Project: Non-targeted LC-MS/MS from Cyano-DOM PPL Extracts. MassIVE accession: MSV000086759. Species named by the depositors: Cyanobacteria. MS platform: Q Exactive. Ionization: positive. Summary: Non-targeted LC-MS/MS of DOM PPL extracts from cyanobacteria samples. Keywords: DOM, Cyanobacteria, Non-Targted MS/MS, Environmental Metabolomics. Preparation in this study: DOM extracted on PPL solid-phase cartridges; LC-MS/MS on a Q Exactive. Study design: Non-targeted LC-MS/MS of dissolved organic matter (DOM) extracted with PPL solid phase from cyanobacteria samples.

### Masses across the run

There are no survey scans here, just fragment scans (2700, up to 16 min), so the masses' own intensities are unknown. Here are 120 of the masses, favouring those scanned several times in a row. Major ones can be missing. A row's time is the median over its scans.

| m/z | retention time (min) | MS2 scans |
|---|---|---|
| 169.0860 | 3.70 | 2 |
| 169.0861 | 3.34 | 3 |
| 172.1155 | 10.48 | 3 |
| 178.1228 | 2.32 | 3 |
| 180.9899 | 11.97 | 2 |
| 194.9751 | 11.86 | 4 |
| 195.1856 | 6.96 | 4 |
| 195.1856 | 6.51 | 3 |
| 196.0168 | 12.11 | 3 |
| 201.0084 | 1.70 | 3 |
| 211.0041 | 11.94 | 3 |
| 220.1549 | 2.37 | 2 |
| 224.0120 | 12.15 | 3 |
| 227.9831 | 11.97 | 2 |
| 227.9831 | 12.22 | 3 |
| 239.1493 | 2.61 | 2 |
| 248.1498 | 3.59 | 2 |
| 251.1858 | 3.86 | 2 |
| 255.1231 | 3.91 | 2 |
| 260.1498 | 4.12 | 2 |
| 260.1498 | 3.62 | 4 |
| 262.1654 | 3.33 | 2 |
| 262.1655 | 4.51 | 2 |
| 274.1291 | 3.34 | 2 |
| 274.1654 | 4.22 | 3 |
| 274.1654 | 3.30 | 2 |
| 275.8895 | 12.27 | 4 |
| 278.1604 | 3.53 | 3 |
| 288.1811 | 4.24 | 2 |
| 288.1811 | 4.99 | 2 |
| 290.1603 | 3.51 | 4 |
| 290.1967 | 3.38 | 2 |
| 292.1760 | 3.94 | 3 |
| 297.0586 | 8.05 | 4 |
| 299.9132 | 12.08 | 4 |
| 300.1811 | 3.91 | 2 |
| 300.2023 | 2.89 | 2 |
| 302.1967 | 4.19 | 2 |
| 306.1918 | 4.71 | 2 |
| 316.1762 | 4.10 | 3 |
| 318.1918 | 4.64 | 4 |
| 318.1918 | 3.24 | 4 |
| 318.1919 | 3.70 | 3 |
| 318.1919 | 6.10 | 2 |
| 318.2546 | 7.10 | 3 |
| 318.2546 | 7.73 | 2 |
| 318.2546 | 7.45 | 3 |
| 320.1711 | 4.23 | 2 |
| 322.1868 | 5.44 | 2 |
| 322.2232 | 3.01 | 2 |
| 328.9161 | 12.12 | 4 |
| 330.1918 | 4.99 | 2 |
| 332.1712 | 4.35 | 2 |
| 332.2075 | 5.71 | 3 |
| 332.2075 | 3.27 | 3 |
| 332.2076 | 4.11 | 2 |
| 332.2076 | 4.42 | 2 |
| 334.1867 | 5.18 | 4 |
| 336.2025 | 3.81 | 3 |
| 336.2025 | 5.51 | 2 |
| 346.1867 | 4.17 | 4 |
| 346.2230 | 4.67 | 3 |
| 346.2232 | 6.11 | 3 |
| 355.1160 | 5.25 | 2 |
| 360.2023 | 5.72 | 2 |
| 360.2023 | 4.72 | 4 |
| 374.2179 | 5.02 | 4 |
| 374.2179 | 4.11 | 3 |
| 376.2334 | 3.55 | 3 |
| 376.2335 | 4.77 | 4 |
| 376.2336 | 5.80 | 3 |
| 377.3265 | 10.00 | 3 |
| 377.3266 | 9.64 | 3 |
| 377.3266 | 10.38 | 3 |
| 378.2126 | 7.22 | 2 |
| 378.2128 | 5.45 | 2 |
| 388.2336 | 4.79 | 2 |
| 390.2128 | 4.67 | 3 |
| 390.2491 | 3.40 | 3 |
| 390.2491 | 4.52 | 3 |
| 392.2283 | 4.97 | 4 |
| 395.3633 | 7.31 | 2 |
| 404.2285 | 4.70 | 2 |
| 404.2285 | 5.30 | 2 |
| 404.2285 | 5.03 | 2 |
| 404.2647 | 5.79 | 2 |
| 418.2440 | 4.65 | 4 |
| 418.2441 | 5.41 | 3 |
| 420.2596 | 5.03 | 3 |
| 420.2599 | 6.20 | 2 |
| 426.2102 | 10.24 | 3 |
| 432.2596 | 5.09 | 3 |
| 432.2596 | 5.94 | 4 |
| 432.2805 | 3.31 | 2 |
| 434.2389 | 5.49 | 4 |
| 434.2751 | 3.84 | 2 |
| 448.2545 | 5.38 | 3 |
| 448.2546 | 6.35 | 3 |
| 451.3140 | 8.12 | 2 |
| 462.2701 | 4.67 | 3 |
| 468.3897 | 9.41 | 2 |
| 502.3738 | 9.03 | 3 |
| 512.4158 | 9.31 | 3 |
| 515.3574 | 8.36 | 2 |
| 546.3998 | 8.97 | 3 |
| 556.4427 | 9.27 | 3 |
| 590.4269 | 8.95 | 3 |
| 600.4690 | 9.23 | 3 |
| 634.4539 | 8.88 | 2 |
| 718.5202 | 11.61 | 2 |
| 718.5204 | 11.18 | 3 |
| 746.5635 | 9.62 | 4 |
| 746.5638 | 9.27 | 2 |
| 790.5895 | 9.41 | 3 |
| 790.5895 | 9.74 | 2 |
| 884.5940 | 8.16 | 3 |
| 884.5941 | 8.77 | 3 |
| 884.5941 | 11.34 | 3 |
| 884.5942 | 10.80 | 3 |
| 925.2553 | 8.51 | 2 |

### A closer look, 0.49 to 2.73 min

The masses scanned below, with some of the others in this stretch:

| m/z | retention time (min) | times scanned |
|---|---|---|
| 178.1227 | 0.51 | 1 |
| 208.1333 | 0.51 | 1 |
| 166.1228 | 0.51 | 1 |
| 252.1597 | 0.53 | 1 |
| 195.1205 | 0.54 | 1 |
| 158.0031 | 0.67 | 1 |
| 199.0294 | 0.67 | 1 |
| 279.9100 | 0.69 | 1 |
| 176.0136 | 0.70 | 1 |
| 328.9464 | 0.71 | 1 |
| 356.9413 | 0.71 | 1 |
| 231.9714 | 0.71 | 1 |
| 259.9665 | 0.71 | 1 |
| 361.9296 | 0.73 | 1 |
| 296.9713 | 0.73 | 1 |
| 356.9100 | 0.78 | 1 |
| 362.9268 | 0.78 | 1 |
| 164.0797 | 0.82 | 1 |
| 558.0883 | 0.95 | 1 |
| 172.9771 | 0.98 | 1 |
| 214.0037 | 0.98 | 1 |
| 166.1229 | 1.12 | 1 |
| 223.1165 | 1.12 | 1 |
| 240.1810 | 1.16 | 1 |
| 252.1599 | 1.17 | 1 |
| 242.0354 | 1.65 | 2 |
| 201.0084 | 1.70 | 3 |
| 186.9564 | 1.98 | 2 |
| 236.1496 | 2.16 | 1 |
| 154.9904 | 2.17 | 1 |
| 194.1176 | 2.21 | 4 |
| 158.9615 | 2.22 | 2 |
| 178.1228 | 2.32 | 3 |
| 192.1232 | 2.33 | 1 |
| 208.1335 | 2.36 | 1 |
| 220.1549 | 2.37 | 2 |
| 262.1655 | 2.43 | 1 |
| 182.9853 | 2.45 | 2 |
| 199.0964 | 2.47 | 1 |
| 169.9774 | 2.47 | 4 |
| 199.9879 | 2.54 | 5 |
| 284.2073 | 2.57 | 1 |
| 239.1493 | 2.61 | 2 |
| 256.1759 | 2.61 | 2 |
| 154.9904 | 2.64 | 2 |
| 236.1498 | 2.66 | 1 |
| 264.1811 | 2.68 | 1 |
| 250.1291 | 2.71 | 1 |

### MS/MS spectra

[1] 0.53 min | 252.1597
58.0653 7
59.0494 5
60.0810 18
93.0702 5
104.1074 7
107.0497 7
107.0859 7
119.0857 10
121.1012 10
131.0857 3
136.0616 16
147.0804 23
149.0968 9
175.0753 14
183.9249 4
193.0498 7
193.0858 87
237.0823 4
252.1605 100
C14H22NO3+; most likely C14H22NO3 as [M]+. No structure assigned. Estimated probability 0.83.
Peak assignments: 58.0653 C3H8N+ (C11H14O3 lost); 59.0494 C3H7O+ (C11H15NO2 lost); 60.0810 C3H10N+ (C11H12O3 lost); 93.0702 C7H9+ (C7H13NO3 lost); 104.1074 C5H14NO+ (C9H8O2 lost); 107.0497 C7H7O+ (C7H15NO2 lost); 107.0859 C8H11+ (C6H11NO3 lost); 119.0857 C9H11+ (C5H11NO3 lost); 121.1012 C9H13+ (C5H9NO3 lost); 131.0857 C10H11+ (C4H11NO3 lost); 147.0804 C10H11O+ (C4H11NO2 lost); 149.0968 C10H13O+ (C4H9NO2 lost); 175.0753 C11H11O2+; 193.0858 C11H13O3+ (C3H9N lost); 252.1605 C14H22NO3+ precursor

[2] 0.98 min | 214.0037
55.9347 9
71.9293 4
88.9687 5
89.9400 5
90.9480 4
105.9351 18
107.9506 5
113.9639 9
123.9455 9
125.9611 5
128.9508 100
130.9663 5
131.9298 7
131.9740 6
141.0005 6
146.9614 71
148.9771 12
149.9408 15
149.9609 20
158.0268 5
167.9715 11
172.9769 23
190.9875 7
Likely inorganic or metal-containing ion. Estimated probability 0.80.

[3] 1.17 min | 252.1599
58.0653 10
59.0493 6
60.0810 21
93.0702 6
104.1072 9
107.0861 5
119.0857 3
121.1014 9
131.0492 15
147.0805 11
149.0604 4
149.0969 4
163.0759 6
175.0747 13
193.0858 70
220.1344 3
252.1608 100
C14H22NO3+; most likely C14H22NO3 as [M]+. No structure assigned. Estimated probability 0.81.
Peak assignments: 58.0653 C3H8N+ (C11H14O3 lost); 59.0493 C3H7O+ (C11H15NO2 lost); 60.0810 C3H10N+ (C11H12O3 lost); 93.0702 C7H9+ (C7H13NO3 lost); 104.1072 C5H14NO+ (C9H8O2 lost); 107.0861 C8H11+ (C6H11NO3 lost); 119.0857 C9H11+ (C5H11NO3 lost); 121.1014 C9H13+ (C5H9NO3 lost); 131.0492 C9H7O+; 147.0805 C10H11O+ (C4H11NO2 lost); 149.0604 C9H9O2+ (C5H13NO lost); 149.0969 C10H13O+ (C4H9NO2 lost); 163.0759 C10H11O2+ (C4H11NO lost); 175.0747 C11H11O2+; 193.0858 C11H13O3+ (C3H9N lost); 220.1344 C13H18NO2+ (CH4O lost); 252.1608 C14H22NO3+ precursor

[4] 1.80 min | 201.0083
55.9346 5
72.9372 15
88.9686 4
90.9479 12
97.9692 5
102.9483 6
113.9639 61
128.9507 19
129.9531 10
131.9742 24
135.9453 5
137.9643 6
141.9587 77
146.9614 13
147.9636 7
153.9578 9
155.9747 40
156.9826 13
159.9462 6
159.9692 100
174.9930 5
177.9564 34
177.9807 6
Likely inorganic or metal-containing ion. Estimated probability 0.80.

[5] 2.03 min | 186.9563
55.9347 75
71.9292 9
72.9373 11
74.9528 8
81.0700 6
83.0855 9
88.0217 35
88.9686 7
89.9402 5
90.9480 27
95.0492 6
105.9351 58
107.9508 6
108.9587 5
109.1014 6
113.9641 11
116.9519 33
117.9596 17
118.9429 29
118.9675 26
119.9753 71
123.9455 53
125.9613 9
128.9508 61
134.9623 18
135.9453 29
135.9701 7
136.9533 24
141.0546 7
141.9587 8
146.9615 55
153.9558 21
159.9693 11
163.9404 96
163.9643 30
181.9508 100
Likely inorganic or metal-containing ion. Estimated probability 0.80.

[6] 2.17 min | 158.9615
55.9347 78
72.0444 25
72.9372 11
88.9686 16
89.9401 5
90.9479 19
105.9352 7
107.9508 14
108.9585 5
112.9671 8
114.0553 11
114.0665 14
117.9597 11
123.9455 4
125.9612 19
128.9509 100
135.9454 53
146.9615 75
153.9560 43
Likely salt cluster ion. Estimated probability 0.80.

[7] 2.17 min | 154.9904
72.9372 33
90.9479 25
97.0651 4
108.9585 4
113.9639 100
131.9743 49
Likely inorganic or metal-containing ion. Estimated probability 0.80.

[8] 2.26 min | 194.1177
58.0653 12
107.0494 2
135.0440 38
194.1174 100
Tentatively (4-carboxyphenyl)methyl-trimethylazanium, C[N+](C)(C)Cc1ccc(C(=O)O)cc1 or a related isomer (C11H16NO2, [M]+). Estimated probability 0.52.
Peak assignments: 58.0653 C3H8N+ (C8H8O2 lost); 107.0494 C7H7O+ (C4H9NO lost); 135.0440 C8H7O2+ (C3H9N lost); 194.1174 C11H16NO2+ precursor
Candidates for C11H16NO2 [M]+, with the chance of each: 35% (4-carboxyphenyl)methyl-trimethylazanium, C[N+](C)(C)Cc1ccc(C(=O)O)cc1; 6% (3-carboxyphenyl)methyl-trimethylazanium, C[N+](C)(C)Cc1cccc(C(=O)O)c1; 59% not listed

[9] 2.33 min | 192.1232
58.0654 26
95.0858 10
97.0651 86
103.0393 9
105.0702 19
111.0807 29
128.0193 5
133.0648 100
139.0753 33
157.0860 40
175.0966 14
Ion formula C8H18NO4+; adduct and structure open. Estimated probability 1.00.
Peak assignments: 95.0858 C7H11+; 97.0651 C6H9O+; 103.0393 C4H7O3+ (C4H11NO lost); 111.0807 C7H11O+; 139.0753 C8H11O2+ (2 H2O + NH3 lost); 157.0860 C8H13O3+ (H2O + NH3 lost); 175.0966 C8H15O4+ (NH3 lost)

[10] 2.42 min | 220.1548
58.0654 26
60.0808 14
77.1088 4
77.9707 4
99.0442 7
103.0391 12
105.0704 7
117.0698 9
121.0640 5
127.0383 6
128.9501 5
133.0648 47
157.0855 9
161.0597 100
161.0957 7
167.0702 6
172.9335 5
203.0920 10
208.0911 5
Best ion formula, uncertain: C10H22NO4+.

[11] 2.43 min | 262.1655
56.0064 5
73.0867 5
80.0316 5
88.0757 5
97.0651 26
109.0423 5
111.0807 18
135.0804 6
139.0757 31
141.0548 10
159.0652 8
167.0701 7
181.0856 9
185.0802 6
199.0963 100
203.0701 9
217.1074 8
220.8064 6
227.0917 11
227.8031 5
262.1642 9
C12H24NO5+; most likely C12H20O5 as [M+NH4]+. No structure assigned. Estimated probability 0.79.
Peak assignments: 97.0651 C6H9O+ (C6H15NO4 lost); 111.0807 C7H11O+ (C5H13NO4 lost); 135.0804 C9H11O+; 139.0757 C8H11O2+; 141.0548 C7H9O3+; 159.0652 C7H11O4+ (C5H13NO lost); 167.0701 C9H11O3+; 181.0856 C10H13O3+; 185.0802 C9H13O4+; 199.0963 C10H15O4+; 217.1074 C10H17O5+ (C2H7N lost); 262.1642 C12H24NO5+ precursor

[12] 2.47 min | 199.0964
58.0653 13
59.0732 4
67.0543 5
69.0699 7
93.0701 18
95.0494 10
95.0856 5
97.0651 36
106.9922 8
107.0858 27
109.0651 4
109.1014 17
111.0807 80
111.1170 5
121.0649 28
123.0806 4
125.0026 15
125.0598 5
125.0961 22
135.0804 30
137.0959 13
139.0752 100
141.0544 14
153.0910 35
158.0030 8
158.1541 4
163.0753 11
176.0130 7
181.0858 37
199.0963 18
C10H15O4+; most likely C10H14O4 as [M+H]+. No structure assigned. Estimated probability 0.78.
Peak assignments: 67.0543 C5H7+ (C5H8O4 lost); 69.0699 C5H9+ (C5H6O4 lost); 93.0701 C7H9+ (C3H6O4 lost); 95.0494 C6H7O+ (C4H8O3 lost); 95.0856 C7H11+ (C3H4O4 lost); 97.0651 C6H9O+ (C4H6O3 lost); 107.0858 C8H11+ (C2H4O4 lost); 109.0651 C7H9O+ (C3H6O3 lost); 109.1014 C8H13+ (C2H2O4 lost); 111.0807 C7H11O+ (C3H4O3 lost); 111.1170 C8H15+ (C2O4 lost); 121.0649 C8H9O+ (C2H6O3 lost); 123.0806 C8H11O+ (C2H4O3 lost); 125.0598 C7H9O2+ (C3H6O2 lost); 125.0961 C8H13O+ (C2H2O3 lost); 135.0804 C9H11O+ (CH2O2 + H2O lost); 137.0959 C9H13O+ (CH2O3 lost); 139.0752 C8H11O2+ (C2H4O2 lost); 141.0544 C7H9O3+ (C3H6O lost); 153.0910 C9H13O2+ (CH2O2 lost); 163.0753 C10H11O2+ (2 H2O lost); 181.0858 C10H13O3+ (H2O lost); 199.0963 C10H15O4+ precursor

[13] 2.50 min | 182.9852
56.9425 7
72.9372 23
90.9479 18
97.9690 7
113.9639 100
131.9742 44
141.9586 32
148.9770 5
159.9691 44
Likely inorganic or metal-containing ion. Estimated probability 0.80.

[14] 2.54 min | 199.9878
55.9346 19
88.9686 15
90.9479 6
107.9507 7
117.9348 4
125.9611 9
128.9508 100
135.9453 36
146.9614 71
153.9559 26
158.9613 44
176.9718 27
Likely inorganic or metal-containing ion. Estimated probability 0.80.

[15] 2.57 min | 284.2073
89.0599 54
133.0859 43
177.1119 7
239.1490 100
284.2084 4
Tentatively 3,6,9,12,15-Pentaoxaheptadecan-1-ol, CCOCCOCCOCCOCCOCCO (C12H26O6, [M+NH4]+). Estimated probability 0.55. Likely class: Organooxygen compounds.
Peak assignments: 89.0599 C4H9O2+; 239.1490 C10H23O6+ (C2H7N lost); 284.2084 C12H30NO6+ precursor
Candidates for C12H26O6 [M+NH4]+, with the chance of each: 55% 3,6,9,12,15-Pentaoxaheptadecan-1-ol, CCOCCOCCOCCOCCOCCO; 45% not listed

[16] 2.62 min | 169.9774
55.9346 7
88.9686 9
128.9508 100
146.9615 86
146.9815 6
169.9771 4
Likely inorganic or metal-containing ion. Estimated probability 0.80.

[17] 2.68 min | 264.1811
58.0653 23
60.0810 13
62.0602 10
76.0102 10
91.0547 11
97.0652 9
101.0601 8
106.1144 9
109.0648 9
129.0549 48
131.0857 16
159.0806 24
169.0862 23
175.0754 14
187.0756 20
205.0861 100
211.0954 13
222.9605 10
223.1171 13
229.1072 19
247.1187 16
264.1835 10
Ion formula C12H26NO5+; adduct and structure open. A better scan would help confirm this.

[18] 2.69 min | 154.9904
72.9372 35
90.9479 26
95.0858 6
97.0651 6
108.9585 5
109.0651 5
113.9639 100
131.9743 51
Likely inorganic or metal-containing ion. Estimated probability 0.80.

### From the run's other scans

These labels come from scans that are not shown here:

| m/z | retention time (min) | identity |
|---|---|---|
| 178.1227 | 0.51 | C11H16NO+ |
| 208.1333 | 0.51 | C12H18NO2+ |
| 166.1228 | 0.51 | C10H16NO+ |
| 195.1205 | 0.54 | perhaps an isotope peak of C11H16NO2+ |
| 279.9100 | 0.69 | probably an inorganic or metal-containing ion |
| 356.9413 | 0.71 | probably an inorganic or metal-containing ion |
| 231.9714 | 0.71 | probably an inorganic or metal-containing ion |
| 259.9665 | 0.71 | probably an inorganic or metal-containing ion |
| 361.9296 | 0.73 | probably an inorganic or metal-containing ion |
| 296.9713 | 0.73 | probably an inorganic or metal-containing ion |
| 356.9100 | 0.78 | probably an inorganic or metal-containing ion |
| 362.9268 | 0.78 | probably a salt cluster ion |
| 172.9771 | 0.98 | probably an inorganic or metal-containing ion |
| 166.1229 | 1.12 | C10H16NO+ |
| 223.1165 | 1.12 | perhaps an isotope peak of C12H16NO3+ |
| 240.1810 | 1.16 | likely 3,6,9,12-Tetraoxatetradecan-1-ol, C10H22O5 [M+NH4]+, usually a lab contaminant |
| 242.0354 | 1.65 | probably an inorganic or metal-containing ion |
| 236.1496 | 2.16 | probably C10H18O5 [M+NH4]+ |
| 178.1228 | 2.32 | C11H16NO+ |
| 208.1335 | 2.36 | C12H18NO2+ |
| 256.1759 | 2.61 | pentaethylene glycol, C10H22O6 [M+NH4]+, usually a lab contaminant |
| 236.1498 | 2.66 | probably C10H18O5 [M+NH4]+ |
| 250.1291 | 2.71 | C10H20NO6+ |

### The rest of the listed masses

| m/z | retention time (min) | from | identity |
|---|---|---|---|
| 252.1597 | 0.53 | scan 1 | probably C14H22NO3 [M]+ |
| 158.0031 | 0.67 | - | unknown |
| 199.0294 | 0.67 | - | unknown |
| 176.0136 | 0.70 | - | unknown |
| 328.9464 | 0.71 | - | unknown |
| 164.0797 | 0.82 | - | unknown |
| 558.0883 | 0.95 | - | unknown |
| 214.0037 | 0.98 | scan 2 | probably an inorganic or metal-containing ion |
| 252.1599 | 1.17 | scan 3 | probably C14H22NO3 [M]+ |
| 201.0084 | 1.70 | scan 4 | probably an inorganic or metal-containing ion |
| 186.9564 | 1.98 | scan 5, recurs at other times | probably an inorganic or metal-containing ion (perhaps background, or a peak's tail) |
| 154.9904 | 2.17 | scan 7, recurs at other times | probably an inorganic or metal-containing ion (perhaps background, or a peak's tail) |
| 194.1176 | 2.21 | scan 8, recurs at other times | tentatively (4-carboxyphenyl)methyl-trimethylazanium or an isomer, C11H16NO2 [M]+, usually a lab contaminant (perhaps background, or a peak's tail) |
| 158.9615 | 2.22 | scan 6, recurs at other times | probably a salt cluster ion (perhaps background, or a peak's tail) |
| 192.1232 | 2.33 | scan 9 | C8H18NO4+ |
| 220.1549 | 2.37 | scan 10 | tentatively C10H22NO4+ |
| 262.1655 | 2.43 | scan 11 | probably C12H20O5 [M+NH4]+ |
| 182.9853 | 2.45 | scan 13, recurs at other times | probably an inorganic or metal-containing ion (perhaps background, or a peak's tail) |
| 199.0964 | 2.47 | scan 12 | probably C10H14O4 [M+H]+ |
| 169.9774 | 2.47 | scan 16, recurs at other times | probably an inorganic or metal-containing ion (perhaps background, or a peak's tail) |
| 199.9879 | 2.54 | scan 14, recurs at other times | probably an inorganic or metal-containing ion (perhaps background, or a peak's tail) |
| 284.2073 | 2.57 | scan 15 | tentatively 3,6,9,12,15-Pentaoxaheptadecan-1-ol, C12H26O6 [M+NH4]+, usually a lab contaminant |
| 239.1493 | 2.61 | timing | probably [M+H]+ of the molecule that gives 256.1759 (pentaethylene glycol), usually a lab contaminant |
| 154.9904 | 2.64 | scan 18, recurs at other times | probably an inorganic or metal-containing ion (perhaps background, or a peak's tail) |
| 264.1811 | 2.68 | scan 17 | probably C12H26NO5+ |

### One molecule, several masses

- At 2.61 min, 2 masses probably come from one molecule, pentaethylene glycol (C10H22O6), usually a lab contaminant: 256.1759 [M+NH4]+ and 239.1493 [M+H]+.